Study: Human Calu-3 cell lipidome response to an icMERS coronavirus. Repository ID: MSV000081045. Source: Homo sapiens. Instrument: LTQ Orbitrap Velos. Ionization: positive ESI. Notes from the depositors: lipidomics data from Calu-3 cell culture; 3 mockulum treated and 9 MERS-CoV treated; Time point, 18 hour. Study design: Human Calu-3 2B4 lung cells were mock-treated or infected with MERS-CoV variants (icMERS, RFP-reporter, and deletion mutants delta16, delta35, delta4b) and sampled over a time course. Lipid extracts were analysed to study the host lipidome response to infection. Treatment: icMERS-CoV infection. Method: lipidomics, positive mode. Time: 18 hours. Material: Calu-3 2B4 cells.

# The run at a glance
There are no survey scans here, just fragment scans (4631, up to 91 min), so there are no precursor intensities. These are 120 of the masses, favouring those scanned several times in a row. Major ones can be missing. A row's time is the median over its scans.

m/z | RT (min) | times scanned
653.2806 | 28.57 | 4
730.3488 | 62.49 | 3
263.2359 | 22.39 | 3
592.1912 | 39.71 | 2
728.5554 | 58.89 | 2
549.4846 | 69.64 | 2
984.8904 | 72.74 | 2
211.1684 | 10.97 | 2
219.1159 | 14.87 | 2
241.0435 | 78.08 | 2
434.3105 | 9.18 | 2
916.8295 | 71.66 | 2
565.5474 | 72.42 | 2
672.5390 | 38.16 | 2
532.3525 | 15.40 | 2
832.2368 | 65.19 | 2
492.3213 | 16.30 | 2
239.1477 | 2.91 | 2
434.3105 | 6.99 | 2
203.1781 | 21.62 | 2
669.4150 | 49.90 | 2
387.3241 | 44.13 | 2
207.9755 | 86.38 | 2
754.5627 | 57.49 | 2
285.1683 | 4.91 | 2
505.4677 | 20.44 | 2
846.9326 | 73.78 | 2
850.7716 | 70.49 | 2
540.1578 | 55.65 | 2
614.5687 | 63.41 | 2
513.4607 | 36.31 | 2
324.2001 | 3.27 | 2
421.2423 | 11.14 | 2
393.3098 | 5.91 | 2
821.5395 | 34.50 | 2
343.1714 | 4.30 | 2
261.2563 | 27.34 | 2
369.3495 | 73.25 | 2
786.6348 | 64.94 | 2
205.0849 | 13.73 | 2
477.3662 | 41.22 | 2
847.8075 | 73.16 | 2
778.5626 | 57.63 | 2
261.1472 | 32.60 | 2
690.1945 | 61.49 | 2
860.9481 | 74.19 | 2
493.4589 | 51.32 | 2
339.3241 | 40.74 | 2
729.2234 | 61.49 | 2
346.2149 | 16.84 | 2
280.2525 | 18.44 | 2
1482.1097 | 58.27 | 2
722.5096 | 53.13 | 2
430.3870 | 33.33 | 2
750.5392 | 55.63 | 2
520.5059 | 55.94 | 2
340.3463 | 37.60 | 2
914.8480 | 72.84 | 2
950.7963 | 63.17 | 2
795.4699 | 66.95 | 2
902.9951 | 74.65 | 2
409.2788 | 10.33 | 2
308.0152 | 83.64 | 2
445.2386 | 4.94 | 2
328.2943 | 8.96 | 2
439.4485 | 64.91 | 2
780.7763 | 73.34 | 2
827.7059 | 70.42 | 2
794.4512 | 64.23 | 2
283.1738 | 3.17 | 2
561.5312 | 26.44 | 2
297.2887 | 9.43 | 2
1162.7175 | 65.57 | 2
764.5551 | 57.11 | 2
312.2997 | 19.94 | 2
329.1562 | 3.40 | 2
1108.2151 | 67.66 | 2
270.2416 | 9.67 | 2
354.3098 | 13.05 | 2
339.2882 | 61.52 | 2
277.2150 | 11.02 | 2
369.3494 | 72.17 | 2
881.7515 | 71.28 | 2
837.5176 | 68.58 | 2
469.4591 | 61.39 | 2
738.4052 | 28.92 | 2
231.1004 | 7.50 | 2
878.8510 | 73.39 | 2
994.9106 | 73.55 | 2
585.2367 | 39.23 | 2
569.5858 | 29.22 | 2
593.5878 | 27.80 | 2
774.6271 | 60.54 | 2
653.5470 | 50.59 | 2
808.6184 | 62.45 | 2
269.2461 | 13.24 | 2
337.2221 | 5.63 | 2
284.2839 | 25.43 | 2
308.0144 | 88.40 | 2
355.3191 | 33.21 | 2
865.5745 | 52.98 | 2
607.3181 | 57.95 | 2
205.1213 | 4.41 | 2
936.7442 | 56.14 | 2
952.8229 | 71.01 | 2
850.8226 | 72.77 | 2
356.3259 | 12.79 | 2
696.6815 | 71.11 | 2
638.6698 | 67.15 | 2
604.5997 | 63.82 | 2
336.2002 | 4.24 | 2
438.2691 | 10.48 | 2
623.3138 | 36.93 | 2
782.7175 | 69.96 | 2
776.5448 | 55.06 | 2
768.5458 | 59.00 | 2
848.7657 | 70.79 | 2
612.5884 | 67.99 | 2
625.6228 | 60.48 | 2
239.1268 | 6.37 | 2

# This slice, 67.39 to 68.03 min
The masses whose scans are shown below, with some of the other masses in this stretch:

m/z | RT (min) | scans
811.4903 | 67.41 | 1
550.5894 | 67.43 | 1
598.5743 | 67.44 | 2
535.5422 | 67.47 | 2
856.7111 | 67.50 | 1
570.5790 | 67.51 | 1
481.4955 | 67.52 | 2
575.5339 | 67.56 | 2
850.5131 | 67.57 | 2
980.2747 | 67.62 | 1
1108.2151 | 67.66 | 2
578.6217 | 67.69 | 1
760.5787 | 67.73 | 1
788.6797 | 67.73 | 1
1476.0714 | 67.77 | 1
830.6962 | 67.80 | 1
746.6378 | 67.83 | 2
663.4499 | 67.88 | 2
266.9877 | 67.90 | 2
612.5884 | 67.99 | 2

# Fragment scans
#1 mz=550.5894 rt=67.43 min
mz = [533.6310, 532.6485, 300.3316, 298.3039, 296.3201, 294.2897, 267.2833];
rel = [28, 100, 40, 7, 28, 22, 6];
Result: The ion is C37H76NO+. This scan alone may not settle the call.

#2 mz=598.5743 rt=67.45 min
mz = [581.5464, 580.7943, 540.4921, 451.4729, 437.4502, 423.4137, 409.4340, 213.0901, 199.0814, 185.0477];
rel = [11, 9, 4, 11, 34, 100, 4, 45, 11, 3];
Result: Tentative composition C37H76NO4+. Some main peaks are unassigned, so the spectrum may be mixed.

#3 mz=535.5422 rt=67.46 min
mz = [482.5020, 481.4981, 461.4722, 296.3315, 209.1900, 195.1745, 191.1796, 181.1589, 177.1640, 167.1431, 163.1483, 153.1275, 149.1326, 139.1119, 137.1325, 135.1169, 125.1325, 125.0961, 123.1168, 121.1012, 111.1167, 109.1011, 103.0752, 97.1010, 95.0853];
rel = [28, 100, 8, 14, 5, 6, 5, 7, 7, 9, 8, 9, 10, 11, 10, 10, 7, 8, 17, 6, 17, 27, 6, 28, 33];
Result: Reads as inorganic or metal-containing ion. This scan alone may not settle the call.

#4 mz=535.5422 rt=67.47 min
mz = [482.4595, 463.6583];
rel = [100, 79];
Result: Reads as inorganic or metal-containing ion. This scan alone may not settle the call.

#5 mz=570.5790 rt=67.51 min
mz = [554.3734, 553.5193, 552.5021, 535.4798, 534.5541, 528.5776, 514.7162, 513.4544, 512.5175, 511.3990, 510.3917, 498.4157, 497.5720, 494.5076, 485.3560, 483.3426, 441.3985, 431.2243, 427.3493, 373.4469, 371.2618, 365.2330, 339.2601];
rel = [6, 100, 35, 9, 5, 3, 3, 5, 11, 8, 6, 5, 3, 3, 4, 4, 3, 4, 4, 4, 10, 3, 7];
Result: Tentative composition C36H76NO3+. This scan alone may not settle the call.

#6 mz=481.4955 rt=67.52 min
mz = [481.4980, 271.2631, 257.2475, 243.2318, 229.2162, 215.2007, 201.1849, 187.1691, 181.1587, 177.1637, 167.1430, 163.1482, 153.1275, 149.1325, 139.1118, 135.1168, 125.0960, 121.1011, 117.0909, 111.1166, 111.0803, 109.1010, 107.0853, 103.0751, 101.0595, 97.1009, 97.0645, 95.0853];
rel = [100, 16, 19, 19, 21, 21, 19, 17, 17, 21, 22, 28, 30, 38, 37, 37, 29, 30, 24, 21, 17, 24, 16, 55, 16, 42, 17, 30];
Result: Tentative composition C32H65O2+. Likely class: Fatty Acyls.
Peak formulas, by exact mass:
481.4980 precursor
271.2631 C17H35O2+
257.2475 C16H33O2+
243.2318 C15H31O2+
229.2162 C14H29O2+
215.2007 C13H27O2+
201.1849 C12H25O2+
187.1691 C11H23O2+
181.1587 C12H21O+
177.1637 C13H21+
167.1430 C11H19O+
163.1482 C12H19+
153.1275 C10H17O+
149.1325 C11H17+
139.1118 C9H15O+
135.1168 C10H15+
125.0960 C8H13O+
121.1011 C9H13+
117.0909 C6H13O2+
111.1166 C8H15+
111.0803 C7H11O+
109.1010 C8H13+
107.0853 C8H11+
103.0751 C5H11O2+
101.0595 C5H9O2+
97.1009 C7H13+
97.0645 C6H9O+
95.0853 C7H11+

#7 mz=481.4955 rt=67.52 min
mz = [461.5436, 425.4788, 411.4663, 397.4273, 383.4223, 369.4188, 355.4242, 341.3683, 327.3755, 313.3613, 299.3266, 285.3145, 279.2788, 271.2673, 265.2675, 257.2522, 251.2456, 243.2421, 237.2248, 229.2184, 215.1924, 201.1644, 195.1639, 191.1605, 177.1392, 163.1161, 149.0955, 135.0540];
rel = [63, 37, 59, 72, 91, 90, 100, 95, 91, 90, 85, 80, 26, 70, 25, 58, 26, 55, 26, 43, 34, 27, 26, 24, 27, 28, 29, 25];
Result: Tentative composition C32H65O2+. This scan alone may not settle the call. Some main peaks are unassigned, so the spectrum may be mixed.

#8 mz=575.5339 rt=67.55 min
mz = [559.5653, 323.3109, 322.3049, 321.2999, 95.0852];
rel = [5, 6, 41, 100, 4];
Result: Tentative composition C36H72NaO3+. This ion alone may not settle the call.

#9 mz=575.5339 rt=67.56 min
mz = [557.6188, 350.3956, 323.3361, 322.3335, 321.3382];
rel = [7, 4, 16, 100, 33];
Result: Tentative composition C36H72NaO3+. This ion alone may not settle the call.

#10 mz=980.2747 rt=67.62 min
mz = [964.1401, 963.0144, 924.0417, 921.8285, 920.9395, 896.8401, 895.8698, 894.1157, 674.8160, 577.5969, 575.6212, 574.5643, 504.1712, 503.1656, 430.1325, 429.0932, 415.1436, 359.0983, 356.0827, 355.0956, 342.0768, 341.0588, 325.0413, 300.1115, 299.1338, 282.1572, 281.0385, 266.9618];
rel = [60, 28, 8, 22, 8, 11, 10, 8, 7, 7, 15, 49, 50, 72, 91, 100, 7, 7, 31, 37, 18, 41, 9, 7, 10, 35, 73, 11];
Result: Reads as siloxane background ion. This scan alone may not settle the call.

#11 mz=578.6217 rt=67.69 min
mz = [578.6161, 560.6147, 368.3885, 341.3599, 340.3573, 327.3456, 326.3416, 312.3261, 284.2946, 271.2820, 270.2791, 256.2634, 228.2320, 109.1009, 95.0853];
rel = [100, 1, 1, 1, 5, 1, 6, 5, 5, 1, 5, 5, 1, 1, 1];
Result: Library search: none. Ranked ion formulas (unconfirmed): C39H80NO+, score 0.85. If right, neutral C39H79NO, [M+H]+. If C39H80NO+: fragment formulas: 368.3885 C24H50NO+, 340.3573 C22H46NO+, 326.3416 C21H44NO+, 312.3261 C20H42NO+, 284.2946 C18H38NO+, 270.2791 C17H36NO+, 256.2634 C16H34NO+, 228.2320 C14H30NO+, 109.1009 C8H13+, 95.0853 C7H11+. Neutral losses: H2O to 560.6147.

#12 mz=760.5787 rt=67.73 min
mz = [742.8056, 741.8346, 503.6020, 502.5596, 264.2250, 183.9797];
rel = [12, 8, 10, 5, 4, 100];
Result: A weak lead: PC 34:1, C42H82NO8P, [M+H]+. This scan alone may not settle the call.

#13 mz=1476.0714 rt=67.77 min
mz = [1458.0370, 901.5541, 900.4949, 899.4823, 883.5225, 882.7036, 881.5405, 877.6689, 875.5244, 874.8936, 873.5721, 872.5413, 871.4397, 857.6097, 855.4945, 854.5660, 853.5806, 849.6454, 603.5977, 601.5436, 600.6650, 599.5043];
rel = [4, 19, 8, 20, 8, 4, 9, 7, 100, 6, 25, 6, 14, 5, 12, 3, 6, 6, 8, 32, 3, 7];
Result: Tentative composition C81H154NO17P2+. What was isolated is the M+1 isotope of that ion.

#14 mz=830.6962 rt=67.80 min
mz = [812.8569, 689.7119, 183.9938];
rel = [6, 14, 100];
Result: Tentative composition C48H97NO7P+. This scan alone may not settle the call.

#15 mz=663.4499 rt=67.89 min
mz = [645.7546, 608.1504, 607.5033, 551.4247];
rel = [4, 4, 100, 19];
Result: The ion is C42H64O4P+. This scan alone may not settle the call. Some main peaks are unassigned, so the spectrum may be mixed.

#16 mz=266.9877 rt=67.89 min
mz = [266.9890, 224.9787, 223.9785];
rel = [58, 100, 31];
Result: Reads as inorganic or metal-containing ion.

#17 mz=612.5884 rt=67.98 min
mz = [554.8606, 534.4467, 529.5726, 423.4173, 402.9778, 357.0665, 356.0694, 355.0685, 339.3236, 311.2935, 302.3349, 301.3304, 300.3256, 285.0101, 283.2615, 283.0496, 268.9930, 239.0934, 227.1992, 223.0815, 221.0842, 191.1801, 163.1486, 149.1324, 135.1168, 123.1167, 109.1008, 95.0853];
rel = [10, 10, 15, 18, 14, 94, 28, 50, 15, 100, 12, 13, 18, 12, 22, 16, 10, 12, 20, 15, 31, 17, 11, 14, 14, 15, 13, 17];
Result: C38H78NO4+; most likely C38H74O4 as [M+NH4]+. No structure assigned.

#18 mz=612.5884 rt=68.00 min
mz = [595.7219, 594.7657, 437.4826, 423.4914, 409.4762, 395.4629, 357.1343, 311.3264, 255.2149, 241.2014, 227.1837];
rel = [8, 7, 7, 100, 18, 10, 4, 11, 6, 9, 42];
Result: Tentative composition C38H78NO4+.
Peak formulas, by exact mass:
423.4914 C30H63+
409.4762 C29H61+
Candidates for C38H74O4 [M+NH4]+, with the chance of each:
Glycol distearate, CCCCCCCCCCCCCCCCCC(=O)OCCOC(=O)CCCCCCCCCCCCCCCCC: 0.18
not listed: 0.82

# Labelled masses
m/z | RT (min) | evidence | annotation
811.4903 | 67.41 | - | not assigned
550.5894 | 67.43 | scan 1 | probably C37H76NO+
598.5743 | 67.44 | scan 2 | tentatively C37H76NO4+ (the spectrum may be mixed)
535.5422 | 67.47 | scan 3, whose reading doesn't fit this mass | not assigned
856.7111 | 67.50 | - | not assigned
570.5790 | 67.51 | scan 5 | tentatively C36H76NO3+
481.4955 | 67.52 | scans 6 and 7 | tentatively C32H65O2+
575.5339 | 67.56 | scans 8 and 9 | tentatively C36H72NaO3+
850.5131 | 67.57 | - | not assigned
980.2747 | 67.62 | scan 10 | probably a siloxane background ion
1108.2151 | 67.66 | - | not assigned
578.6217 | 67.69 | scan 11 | not assigned
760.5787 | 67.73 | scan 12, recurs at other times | tentatively PC 34:1, C42H82NO8P [M+H]+ (perhaps background, or a peak's tail)
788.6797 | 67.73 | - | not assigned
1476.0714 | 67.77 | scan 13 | perhaps an isotope peak of C81H154NO17P2+
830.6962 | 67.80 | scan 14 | tentatively C48H97NO7P+
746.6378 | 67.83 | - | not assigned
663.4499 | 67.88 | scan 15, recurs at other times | probably C42H64O4P+ (the spectrum may be mixed) (perhaps background, or a peak's tail)
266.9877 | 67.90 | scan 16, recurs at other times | probably an inorganic or metal-containing ion (perhaps background, or a peak's tail)
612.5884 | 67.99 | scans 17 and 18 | probably C38H74O4 [M+NH4]+